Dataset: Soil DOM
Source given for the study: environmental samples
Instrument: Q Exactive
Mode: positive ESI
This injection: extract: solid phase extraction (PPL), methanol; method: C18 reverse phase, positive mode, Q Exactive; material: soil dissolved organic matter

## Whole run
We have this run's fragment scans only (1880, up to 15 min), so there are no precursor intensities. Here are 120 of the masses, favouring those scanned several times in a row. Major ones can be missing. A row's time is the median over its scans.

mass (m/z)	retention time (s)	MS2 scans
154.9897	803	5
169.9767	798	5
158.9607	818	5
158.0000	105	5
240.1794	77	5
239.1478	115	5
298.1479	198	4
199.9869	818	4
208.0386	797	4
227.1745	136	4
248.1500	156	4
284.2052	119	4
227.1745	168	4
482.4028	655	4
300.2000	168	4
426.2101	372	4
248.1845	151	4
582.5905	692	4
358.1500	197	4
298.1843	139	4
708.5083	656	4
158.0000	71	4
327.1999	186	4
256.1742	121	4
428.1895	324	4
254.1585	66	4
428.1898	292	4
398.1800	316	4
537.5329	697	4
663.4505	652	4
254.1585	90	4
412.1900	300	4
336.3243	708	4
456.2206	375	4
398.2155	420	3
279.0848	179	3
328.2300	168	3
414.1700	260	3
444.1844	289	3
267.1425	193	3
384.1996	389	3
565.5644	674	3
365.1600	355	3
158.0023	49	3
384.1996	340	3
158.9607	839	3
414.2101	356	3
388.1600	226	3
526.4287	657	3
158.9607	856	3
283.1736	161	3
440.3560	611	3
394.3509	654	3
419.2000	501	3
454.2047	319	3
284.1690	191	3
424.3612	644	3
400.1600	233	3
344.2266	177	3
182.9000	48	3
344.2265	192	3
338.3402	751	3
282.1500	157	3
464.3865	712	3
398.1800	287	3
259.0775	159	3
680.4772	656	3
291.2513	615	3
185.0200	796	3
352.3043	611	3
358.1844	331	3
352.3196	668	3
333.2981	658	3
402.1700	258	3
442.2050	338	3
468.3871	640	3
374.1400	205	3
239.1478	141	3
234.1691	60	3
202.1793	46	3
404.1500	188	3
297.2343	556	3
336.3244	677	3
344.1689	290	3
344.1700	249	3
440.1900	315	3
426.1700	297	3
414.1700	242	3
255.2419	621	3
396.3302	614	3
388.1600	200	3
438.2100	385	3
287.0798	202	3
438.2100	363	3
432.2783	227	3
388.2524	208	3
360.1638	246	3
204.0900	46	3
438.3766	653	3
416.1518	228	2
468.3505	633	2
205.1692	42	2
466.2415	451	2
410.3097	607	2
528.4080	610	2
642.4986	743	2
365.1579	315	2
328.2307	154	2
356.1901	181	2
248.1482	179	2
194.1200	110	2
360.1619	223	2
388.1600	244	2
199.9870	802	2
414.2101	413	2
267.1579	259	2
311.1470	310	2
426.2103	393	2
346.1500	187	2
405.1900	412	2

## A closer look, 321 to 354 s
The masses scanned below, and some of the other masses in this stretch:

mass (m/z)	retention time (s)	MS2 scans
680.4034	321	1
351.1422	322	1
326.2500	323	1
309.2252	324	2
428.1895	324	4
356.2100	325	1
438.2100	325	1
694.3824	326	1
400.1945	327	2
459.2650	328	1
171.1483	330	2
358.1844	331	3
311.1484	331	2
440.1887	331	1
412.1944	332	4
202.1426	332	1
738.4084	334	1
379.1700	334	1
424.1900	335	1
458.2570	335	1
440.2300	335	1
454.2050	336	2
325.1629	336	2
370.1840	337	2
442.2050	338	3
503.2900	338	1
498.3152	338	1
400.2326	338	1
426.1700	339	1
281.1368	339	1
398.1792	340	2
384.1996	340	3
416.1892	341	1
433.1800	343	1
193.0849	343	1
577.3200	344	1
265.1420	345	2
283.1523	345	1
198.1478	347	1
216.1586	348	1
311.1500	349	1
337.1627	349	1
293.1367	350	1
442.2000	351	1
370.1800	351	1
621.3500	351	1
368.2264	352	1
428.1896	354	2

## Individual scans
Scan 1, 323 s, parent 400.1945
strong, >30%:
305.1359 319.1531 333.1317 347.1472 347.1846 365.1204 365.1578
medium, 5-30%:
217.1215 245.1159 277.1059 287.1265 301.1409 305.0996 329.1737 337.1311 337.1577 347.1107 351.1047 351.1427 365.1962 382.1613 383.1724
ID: C19H30NO8+; most likely C19H26O8 as [M+NH4]+. No structure assigned. Confidence 0.92.
Annotated peaks:
382.1613 = C19H26O8+•
365.1578 = C19H25O7+ (H2O + NH3 lost)
351.1427 = C18H23O7+
347.1472 = C19H23O6+ (2 H2O + NH3 lost)
333.1317 = C18H21O6+
319.1531 = C18H23O5+
305.0996 = C16H17O6+
287.1265 = C17H19O4+
217.1215 = C14H17O2+ (C5H13NO6 lost)

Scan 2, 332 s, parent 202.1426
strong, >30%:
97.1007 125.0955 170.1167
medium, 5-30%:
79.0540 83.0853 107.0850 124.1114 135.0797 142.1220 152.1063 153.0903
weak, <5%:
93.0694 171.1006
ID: Ion formula C10H20NO3+; adduct and structure open. Confidence 1.00.
Annotated peaks:
170.1167 = C9H16NO2+ (CH4O lost)
153.0903 = C9H13O2+
152.1063 = C9H14NO+
142.1220 = C8H16NO+ (C2H4O2 lost)
135.0797 = C9H11O+
125.0955 = C8H13O+ (C2H7NO2 lost)
124.1114 = C8H14N+ (C2H6O3 lost)
107.0850 = C8H11+
97.1007 = C7H13+ (C3H7NO3 lost)
93.0694 = C7H9+
83.0853 = C6H11+ (C4H9NO3 lost)
79.0540 = C6H7+

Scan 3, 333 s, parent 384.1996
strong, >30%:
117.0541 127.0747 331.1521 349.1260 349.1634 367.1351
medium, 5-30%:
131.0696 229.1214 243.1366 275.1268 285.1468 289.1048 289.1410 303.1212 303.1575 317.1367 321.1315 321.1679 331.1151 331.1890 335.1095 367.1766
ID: C19H30NO7+; most likely C19H26O7 as [M+NH4]+. No structure assigned. Confidence 0.94.
Annotated peaks:
349.1634 = C19H25O6+ (H2O + NH3 lost)
331.1521 = C19H23O5+ (2 H2O + NH3 lost)
321.1679 = C18H25O5+ (CH5NO2 lost)
321.1315 = C17H21O6+
317.1367 = C18H21O5+
303.1575 = C18H23O4+
303.1212 = C17H19O5+
289.1048 = C16H17O5+
285.1468 = C18H21O3+
275.1268 = C16H19O4+
243.1366 = C16H19O2+
131.0696 = C6H11O3+
127.0747 = C7H11O2+
117.0541 = C5H9O3+

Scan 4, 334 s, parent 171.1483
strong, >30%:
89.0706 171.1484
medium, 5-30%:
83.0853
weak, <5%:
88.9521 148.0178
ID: C9H19N2O+; most likely C9H18N2O as [M+H]+. No structure assigned. Confidence 0.93.
Annotated peaks:
171.1484 = precursor
89.0706 = C3H9N2O+ (C6H10 lost)
83.0853 = C6H11+ (C3H8N2O lost)
Possible structures for C9H18N2O [M+H]+ (probability):
2-amino-N-cyclohexylpropanamide, CC(N)C(=O)NC1CCCCC1: 0.08
2-(methylamino)-N-(1-methylcyclopentyl)acetamide, CNCC(=O)NC1(C)CCCC1: 0.04
1-Cyclohexyl-3-ethylurea, CCNC(=O)NC1CCCCC1: 0.04
something else: 0.84

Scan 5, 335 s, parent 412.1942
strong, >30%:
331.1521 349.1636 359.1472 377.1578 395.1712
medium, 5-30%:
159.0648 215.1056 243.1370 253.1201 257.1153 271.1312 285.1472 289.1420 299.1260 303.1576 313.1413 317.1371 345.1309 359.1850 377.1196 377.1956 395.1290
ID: C20H30NO8+; most likely C20H26O8 as [M+NH4]+. No structure assigned. Confidence 0.96.
Annotated peaks:
377.1578 = C20H25O7+ (H2O + NH3 lost)
359.1472 = C20H23O6+ (2 H2O + NH3 lost)
349.1636 = C19H25O6+ (CH5NO2 lost)
345.1309 = C19H21O6+
331.1521 = C19H23O5+
317.1371 = C18H21O5+
313.1413 = C19H21O4+
303.1576 = C18H23O4+ (C2H7NO4 lost)
299.1260 = C18H19O4+
289.1420 = C17H21O4+ (C3H9NO4 lost)
285.1472 = C18H21O3+
271.1312 = C17H19O3+
243.1370 = C16H19O2+ (C4H11NO6 lost)
215.1056 = C14H15O2+ (C6H15NO6 lost)
159.0648 = C7H11O4+

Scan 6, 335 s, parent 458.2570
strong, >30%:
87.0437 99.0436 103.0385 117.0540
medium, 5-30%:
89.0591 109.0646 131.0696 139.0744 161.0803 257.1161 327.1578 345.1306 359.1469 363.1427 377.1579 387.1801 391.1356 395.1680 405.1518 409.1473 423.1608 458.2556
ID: C19H40NO11+; most likely C19H36O11 as [M+NH4]+. No structure assigned. Confidence 0.88.
Annotated peaks:
458.2556 = precursor
161.0803 = C7H13O4+
139.0744 = C8H11O2+
131.0696 = C6H11O3+
117.0540 = C5H9O3+
109.0646 = C7H9O+
103.0385 = C4H7O3+
99.0436 = C5H7O2+
89.0591 = C4H9O2+
87.0437 = C4H7O2+
Possible structures for C19H36O11 [M+NH4]+ (probability):
COC(=O)CCOCCOCCOCCOCCOCCOCCOCCC(=O)O: 0.22
COC(=O)CCOCCOCCOCCOCCOCCOCCOCC(=O)OC: 0.14
something else: 0.64

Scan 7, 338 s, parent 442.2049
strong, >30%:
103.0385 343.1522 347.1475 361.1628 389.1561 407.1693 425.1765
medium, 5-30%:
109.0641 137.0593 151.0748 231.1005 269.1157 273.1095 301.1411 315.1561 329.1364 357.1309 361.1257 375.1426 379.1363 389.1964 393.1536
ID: C21H32NO9+; most likely C21H28O9 as [M+NH4]+. No structure assigned. Confidence 0.98.
Annotated peaks:
407.1693 = C21H27O8+ (H2O + NH3 lost)
393.1536 = C20H25O8+
379.1363 = C19H23O8+
375.1426 = C20H23O7+
361.1628 = C20H25O6+
361.1257 = C19H21O7+
357.1309 = C20H21O6+
347.1475 = C19H23O6+
343.1522 = C20H23O5+
329.1364 = C19H21O5+
301.1411 = C18H21O4+
231.1005 = C14H15O3+
151.0748 = C9H11O2+
137.0593 = C8H9O2+
109.0641 = C7H9O+
103.0385 = C4H7O3+

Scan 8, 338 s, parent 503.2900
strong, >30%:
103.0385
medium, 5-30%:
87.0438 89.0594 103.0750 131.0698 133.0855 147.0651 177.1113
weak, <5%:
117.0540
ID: Low-mass fragments fit 133.0855 C6H13O3+, 131.0698 C6H11O3+, 103.0750 C5H11O2+, 103.0385 C4H7O3+, 89.0594 C4H9O2+, 87.0438 C4H7O2+. Often a marker: 133.0855 (polyethylene glycol unit), 89.0594 (polyethylene glycol unit); isomers are possible. No formula scored well. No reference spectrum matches.

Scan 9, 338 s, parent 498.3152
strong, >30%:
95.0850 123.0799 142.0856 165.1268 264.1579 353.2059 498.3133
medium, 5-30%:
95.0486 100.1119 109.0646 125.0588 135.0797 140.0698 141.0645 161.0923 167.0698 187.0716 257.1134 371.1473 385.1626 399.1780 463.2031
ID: Low-mass fragments fit 167.0698 C9H11O3+, 165.1268 C11H17O+, 142.0856 C7H12NO2+, 140.0698 C7H10NO2+, 135.0797 C9H11O+, 125.0588 C7H9O2+, 123.0799 C8H11O+, 109.0646 C7H9O+, 100.1119 C6H14N+, 95.0850 C7H11+, 95.0486 C6H7O+. Formula candidates: C25H44N3O7+, score 0.26. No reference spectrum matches.

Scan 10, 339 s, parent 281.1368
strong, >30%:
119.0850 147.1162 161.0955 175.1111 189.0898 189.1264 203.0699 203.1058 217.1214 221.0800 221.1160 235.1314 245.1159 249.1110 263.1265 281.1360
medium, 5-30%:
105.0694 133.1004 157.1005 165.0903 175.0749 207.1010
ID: Ion formula C15H21O5+; adduct and structure open. Confidence 1.00.
Annotated peaks:
281.1360 = precursor
263.1265 = C15H19O4+ (H2O lost)
249.1110 = C14H17O4+ (CH4O lost)
245.1159 = C15H17O3+ (2 H2O lost)
235.1314 = C14H19O3+ (CH2O2 lost)
221.1160 = C13H17O3+ (C2H4O2 lost)
221.0800 = C12H13O4+ (C3H8O lost)
217.1214 = C14H17O2+ (CH2O2 + H2O lost)
207.1010 = C12H15O3+ (C3H6O2 lost)
203.1058 = C13H15O2+ (C2H6O3 lost)
203.0699 = C12H11O3+
189.1264 = C13H17O+ (C2H4O4 lost)
189.0898 = C12H13O2+ (C3H8O3 lost)
175.1111 = C12H15O+ (C3H6O4 lost)
175.0749 = C11H11O2+ (C4H10O3 lost)
165.0903 = C10H13O2+ (C5H8O3 lost)
161.0955 = C11H13O+ (C4H8O4 lost)
157.1005 = C12H13+ (C3H8O5 lost)
147.1162 = C11H15+ (C4H6O5 lost)
133.1004 = C10H13+ (C5H8O5 lost)
119.0850 = C9H11+ (C6H10O5 lost)
105.0694 = C8H9+ (C7H12O5 lost)

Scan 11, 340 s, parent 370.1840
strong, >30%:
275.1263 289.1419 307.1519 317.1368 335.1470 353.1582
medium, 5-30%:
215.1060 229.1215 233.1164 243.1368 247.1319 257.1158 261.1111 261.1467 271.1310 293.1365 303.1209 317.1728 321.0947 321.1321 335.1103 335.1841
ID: C18H28NO7+; most likely C18H24O7 as [M+NH4]+. No structure assigned. Confidence 0.96.
Annotated peaks:
353.1582 = C18H25O7+ (NH3 lost)
335.1470 = C18H23O6+ (H2O + NH3 lost)
321.1321 = C17H21O6+
317.1368 = C18H21O5+ (2 H2O + NH3 lost)
307.1519 = C17H23O5+ (CH5NO2 lost)
303.1209 = C17H19O5+
293.1365 = C16H21O5+ (C2H7NO2 lost)
289.1419 = C17H21O4+
275.1263 = C16H19O4+
271.1310 = C17H19O3+
261.1467 = C16H21O3+ (C2H7NO4 lost)
261.1111 = C15H17O4+
257.1158 = C16H17O3+
247.1319 = C15H19O3+ (C3H9NO4 lost)
243.1368 = C16H19O2+
233.1164 = C14H17O3+ (C4H11NO4 lost)
229.1215 = C15H17O2+

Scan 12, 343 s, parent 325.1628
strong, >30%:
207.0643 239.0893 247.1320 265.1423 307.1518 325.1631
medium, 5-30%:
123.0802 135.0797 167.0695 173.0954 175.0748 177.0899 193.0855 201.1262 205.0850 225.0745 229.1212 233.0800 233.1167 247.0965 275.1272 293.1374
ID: Ion formula C17H25O6+; adduct and structure open. Confidence 1.00.
Annotated peaks:
325.1631 = precursor
307.1518 = C17H23O5+ (H2O lost)
293.1374 = C16H21O5+ (CH4O lost)
275.1272 = C16H19O4+
265.1423 = C15H21O4+ (C2H4O2 lost)
247.1320 = C15H19O3+ (C2H6O3 lost)
233.1167 = C14H17O3+ (C3H8O3 lost)
229.1212 = C15H17O2+
225.0745 = C11H13O5+ (C6H12O lost)
207.0643 = C11H11O4+ (C6H14O2 lost)
205.0850 = C12H13O3+ (C5H12O3 lost)
201.1262 = C14H17O+ (C3H8O5 lost)
193.0855 = C11H13O3+ (C6H12O3 lost)
177.0899 = C11H13O2+ (C6H12O4 lost)
175.0748 = C11H11O2+ (C6H14O4 lost)
173.0954 = C12H13O+ (C5H12O5 lost)
167.0695 = C9H11O3+ (C8H14O3 lost)
135.0797 = C9H11O+ (C8H14O5 lost)
123.0802 = C8H11O+

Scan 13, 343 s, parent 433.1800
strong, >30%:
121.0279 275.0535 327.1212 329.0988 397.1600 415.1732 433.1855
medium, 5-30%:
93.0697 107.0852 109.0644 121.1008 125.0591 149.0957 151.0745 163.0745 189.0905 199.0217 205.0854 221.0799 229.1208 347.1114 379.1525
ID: Losses from the precursor: 2 H2O to 397.1600. Low-mass fragments fit 149.0957 C10H13O+, 125.0591 C7H9O2+, 121.1008 C9H13+, 109.0644 C7H9O+, 107.0852 C8H11+, 93.0697 C7H9+. No formula scored well. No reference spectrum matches.

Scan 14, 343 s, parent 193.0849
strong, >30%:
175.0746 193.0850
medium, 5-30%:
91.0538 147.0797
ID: Ion formula C11H13O3+; adduct and structure open. Confidence 1.00.
Annotated peaks:
193.0850 = precursor
175.0746 = C11H11O2+ (H2O lost)
147.0797 = C10H11O+ (CH2O2 lost)
91.0538 = C7H7+ (C4H6O3 lost)

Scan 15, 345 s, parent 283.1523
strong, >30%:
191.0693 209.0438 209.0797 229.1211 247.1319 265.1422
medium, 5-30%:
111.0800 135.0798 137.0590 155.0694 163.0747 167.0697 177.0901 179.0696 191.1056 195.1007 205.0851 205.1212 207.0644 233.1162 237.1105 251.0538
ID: C15H23O5+; most likely C15H22O5 as [M+H]+. No structure assigned. Confidence 0.93.
Annotated peaks:
265.1422 = C15H21O4+ (H2O lost)
247.1319 = C15H19O3+ (2 H2O lost)
237.1105 = C13H17O4+ (C2H6O lost)
233.1162 = C14H17O3+
229.1211 = C15H17O2+ (3 H2O lost)
209.0797 = C11H13O4+ (C4H10O lost)
205.1212 = C13H17O2+ (C2H6O3 lost)
205.0851 = C12H13O3+
195.1007 = C11H15O3+ (C4H8O2 lost)
191.1056 = C12H15O2+ (C3H8O3 lost)
179.0696 = C10H11O3+ (C5H12O2 lost)
177.0901 = C11H13O2+ (C4H10O3 lost)
167.0697 = C9H11O3+ (C6H12O2 lost)
163.0747 = C10H11O2+ (C5H12O3 lost)
155.0694 = C8H11O3+ (C7H12O2 lost)
137.0590 = C8H9O2+ (C7H14O3 lost)
135.0798 = C9H11O+ (C6H12O4 lost)
111.0800 = C7H11O+ (C8H12O4 lost)
Possible structures for C15H22O5 [M+H]+ (probability):
Oxyhumulinic acid, CC(C)=CCC1(O)C(O)=C(C(=O)CC(C)C)C(=O)C1O: 0.08
Periconone A, CC(C)=CCC1C(=O)C2=C(COCCC2O)C(O)C1O: 0.07
something else: 0.85

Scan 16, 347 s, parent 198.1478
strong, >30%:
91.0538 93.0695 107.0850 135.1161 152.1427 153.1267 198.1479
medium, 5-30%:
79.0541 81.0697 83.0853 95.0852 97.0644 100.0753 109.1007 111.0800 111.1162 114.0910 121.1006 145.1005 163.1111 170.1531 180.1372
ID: Ion formula C11H20NO2+; adduct and structure open. Confidence 1.00.
Annotated peaks:
198.1479 = precursor
180.1372 = C11H18NO+ (H2O lost)
170.1531 = C10H20NO+ (CO lost)
163.1111 = C11H15O+ (H2O + NH3 lost)
153.1267 = C10H17O+ (CH3NO lost)
152.1427 = C10H18N+ (CH2O2 lost)
145.1005 = C11H13+ (2 H2O + NH3 lost)
135.1161 = C10H15+ (CH5NO2 lost)
121.1006 = C9H13+ (C2H7NO2 lost)
114.0910 = C6H12NO+ (C5H8O lost)
111.1162 = C8H15+ (C3H5NO2 lost)
111.0800 = C7H11O+ (C4H9NO lost)
109.1007 = C8H13+ (C3H7NO2 lost)
107.0850 = C8H11+ (C3H9NO2 lost)
100.0753 = C5H10NO+ (C6H10O lost)
97.0644 = C6H9O+ (C5H11NO lost)
95.0852 = C7H11+ (C4H9NO2 lost)
93.0695 = C7H9+ (C4H11NO2 lost)
91.0538 = C7H7+
83.0853 = C6H11+ (C5H9NO2 lost)
81.0697 = C6H9+ (C5H11NO2 lost)
79.0541 = C6H7+ (C5H13NO2 lost)

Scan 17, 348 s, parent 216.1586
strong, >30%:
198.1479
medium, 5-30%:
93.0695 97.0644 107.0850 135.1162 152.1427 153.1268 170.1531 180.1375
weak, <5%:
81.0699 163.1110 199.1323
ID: C11H22NO3+; most likely C11H21NO3 as [M+H]+. No structure assigned. Confidence 1.00.
Annotated peaks:
198.1479 = C11H20NO2+ (H2O lost)
180.1375 = C11H18NO+ (2 H2O lost)
170.1531 = C10H20NO+ (CH2O2 lost)
163.1110 = C11H15O+ (2 H2O + NH3 lost)
153.1268 = C10H17O+ (CH5NO2 lost)
152.1427 = C10H18N+ (CH2O2 + H2O lost)
135.1162 = C10H15+
107.0850 = C8H11+
97.0644 = C6H9O+ (C5H13NO2 lost)
93.0695 = C7H9+
81.0699 = C6H9+ (C5H13NO3 lost)
Possible structures for C11H21NO3 [M+H]+ (probability):
11-amino-11-oxoundecanoic acid, NC(=O)CCCCCCCCCC(=O)O (in silico): 0.19
11-amino-2-oxoundecanoic acid, NCCCCCCCCCC(=O)C(=O)O: 0.03
something else: 0.78

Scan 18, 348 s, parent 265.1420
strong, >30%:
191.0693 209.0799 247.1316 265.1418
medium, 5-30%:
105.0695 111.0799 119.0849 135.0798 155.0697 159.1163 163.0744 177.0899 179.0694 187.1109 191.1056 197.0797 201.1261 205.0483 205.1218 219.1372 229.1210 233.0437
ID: Appears at about the same time as scan 15, and together they fit one molecule, C15H22O5, as [M+H]+ there and [M+H-H2O]+ here. The ion is then C15H21O4+.
Annotated peaks:
265.1418 = precursor
247.1316 = C15H19O3+ (H2O lost)
229.1210 = C15H17O2+ (2 H2O lost)
219.1372 = C14H19O2+ (CH2O2 lost)
209.0799 = C11H13O4+ (C4H8 lost)
205.1218 = C13H17O2+ (C2H4O2 lost)
201.1261 = C14H17O+ (CH2O2 + H2O lost)
197.0797 = C10H13O4+ (C5H8 lost)
191.1056 = C12H15O2+ (C3H6O2 lost)
191.0693 = C11H11O3+ (C4H10O lost)
187.1109 = C13H15O+ (C2H6O3 lost)
179.0694 = C10H11O3+ (C5H10O lost)
177.0899 = C11H13O2+ (C4H8O2 lost)
163.0744 = C10H11O2+ (C5H10O2 lost)
159.1163 = C12H15+ (C3H6O4 lost)
155.0697 = C8H11O3+ (C7H10O lost)
135.0798 = C9H11O+ (C6H10O3 lost)
119.0849 = C9H11+ (C6H10O4 lost)
111.0799 = C7H11O+ (C8H10O3 lost)
105.0695 = C8H9+ (C7H12O4 lost)

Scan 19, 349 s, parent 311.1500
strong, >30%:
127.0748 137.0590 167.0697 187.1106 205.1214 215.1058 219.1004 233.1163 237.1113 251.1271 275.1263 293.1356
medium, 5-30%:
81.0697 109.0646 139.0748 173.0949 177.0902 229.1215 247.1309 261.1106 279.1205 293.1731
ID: Low-mass fragments fit 167.0697 C9H11O3+, 127.0748 C7H11O2+, 109.0646 C7H9O+, 81.0697 C6H9+. Formula candidates: C16H24ClN2O2+, score 0.11. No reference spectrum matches.

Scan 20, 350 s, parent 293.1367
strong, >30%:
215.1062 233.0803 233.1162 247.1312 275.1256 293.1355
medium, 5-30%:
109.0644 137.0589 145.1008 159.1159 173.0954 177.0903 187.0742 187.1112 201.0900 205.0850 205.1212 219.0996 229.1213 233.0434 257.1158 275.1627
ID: Ion formula C16H21O5+; adduct and structure open. Confidence 0.99.
Annotated peaks:
293.1355 = precursor
257.1158 = C16H17O3+ (2 H2O lost)
247.1312 = C15H19O3+ (CH2O2 lost)
233.1162 = C14H17O3+ (C2H4O2 lost)
233.0803 = C13H13O4+ (C3H8O lost)
229.1213 = C15H17O2+ (CH2O2 + H2O lost)
215.1062 = C14H15O2+ (C2H6O3 lost)
205.1212 = C13H17O2+ (C3H4O3 lost)
205.0850 = C12H13O3+ (C4H8O2 lost)
201.0900 = C13H13O2+ (C3H8O3 lost)
187.1112 = C13H15O+ (C3H6O4 lost)
187.0742 = C12H11O2+ (C4H10O3 lost)
177.0903 = C11H13O2+ (C5H8O3 lost)
173.0954 = C12H13O+ (C4H8O4 lost)
159.1159 = C12H15+ (C4H6O5 lost)
145.1008 = C11H13+ (C5H8O5 lost)
137.0589 = C8H9O2+ (C8H12O3 lost)
109.0644 = C7H9O+ (C9H12O4 lost)

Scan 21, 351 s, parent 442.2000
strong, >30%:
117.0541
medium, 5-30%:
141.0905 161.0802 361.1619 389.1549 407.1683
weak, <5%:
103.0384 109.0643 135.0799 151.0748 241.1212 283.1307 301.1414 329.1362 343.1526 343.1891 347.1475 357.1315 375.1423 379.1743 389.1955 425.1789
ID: Low-mass fragments fit 161.0802 C7H13O4+, 141.0905 C8H13O2+, 117.0541 C5H9O3+. No formula scored well. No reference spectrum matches.

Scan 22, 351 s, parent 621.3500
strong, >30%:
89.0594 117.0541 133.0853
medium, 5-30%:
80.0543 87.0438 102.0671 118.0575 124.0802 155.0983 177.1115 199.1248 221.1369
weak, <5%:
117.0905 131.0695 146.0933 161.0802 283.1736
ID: Low-mass fragments fit 133.0853 C6H13O3+, 117.0541 C5H9O3+, 89.0594 C4H9O2+, 87.0438 C4H7O2+. Often a marker: 133.0853 (polyethylene glycol unit), 89.0594 (polyethylene glycol unit); isomers are possible. No formula scored well. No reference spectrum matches.

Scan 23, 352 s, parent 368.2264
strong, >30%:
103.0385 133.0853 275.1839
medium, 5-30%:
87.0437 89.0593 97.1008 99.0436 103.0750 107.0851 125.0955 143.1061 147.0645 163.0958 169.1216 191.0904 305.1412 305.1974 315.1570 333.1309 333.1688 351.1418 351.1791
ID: C16H34NO8+; most likely C16H30O8 as [M+NH4]+. No structure assigned. Confidence 0.79.
Annotated peaks:
275.1839 = C14H27O5+ (C2H7NO3 lost)
191.0904 = C8H15O5+ (C8H19NO3 lost)
169.1216 = C10H17O2+
163.0958 = C7H15O4+
147.0645 = C6H11O4+
143.1061 = C8H15O2+
133.0853 = C6H13O3+
125.0955 = C8H13O+
107.0851 = C8H11+
103.0750 = C5H11O2+
103.0385 = C4H7O3+
99.0436 = C5H7O2+
97.1008 = C7H13+
89.0593 = C4H9O2+
87.0437 = C4H7O2+

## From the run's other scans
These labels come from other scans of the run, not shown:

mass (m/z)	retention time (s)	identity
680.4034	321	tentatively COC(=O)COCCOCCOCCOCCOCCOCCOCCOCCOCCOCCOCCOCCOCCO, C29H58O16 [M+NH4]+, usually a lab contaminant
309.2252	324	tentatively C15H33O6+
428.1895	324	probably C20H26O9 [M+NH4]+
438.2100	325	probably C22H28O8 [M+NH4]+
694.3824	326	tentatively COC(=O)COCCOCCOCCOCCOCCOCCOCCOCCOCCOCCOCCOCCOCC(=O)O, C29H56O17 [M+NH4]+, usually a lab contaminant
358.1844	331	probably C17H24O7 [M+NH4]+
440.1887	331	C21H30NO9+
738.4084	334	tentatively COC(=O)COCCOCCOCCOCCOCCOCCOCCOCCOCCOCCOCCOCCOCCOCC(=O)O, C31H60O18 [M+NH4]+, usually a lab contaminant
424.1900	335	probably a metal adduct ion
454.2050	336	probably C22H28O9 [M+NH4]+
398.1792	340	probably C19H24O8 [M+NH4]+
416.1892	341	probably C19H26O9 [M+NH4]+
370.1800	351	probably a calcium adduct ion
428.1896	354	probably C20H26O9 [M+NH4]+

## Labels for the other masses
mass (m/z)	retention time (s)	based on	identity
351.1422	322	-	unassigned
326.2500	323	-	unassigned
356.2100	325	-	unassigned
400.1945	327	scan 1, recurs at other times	probably C19H26O8 [M+NH4]+ (perhaps background, or a peak's tail)
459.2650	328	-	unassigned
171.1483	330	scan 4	probably C9H18N2O [M+H]+
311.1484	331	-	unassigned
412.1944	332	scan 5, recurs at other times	probably C20H26O8 [M+NH4]+ (perhaps background, or a peak's tail)
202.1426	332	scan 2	C10H20NO3+
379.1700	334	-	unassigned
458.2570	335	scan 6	probably C19H36O11 [M+NH4]+
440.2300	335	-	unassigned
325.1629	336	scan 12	C17H25O6+
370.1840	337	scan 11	probably C18H24O7 [M+NH4]+
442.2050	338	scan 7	probably C21H28O9 [M+NH4]+
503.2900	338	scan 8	unassigned
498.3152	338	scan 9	unassigned
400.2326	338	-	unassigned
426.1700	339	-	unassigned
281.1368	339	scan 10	C15H21O5+
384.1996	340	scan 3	probably C19H26O7 [M+NH4]+
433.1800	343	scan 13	unassigned
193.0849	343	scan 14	C11H13O3+
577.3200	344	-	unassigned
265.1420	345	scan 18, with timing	probably [M+H-H2O]+ of the molecule that gives 283.1523 (C15H22O5)
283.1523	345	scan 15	probably C15H22O5 [M+H]+
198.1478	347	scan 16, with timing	probably [M+H-H2O]+ of the molecule that gives 216.1586 (C11H21NO3)
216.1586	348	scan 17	probably C11H21NO3 [M+H]+
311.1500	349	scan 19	unassigned
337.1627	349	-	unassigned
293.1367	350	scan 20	C16H21O5+
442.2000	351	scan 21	unassigned
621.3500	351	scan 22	unassigned
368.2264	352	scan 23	probably C16H30O8 [M+NH4]+, in a PEG-type series, so probably a contaminant

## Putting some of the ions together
- At 345 s, 2 masses probably come from one molecule, C15H22O5: 283.1523 [M+H]+ and 265.1420 [M+H-H2O]+.
- At 348 s, 2 masses probably come from one molecule, C11H21NO3: 216.1586 [M+H]+ and 198.1478 [M+H-H2O]+.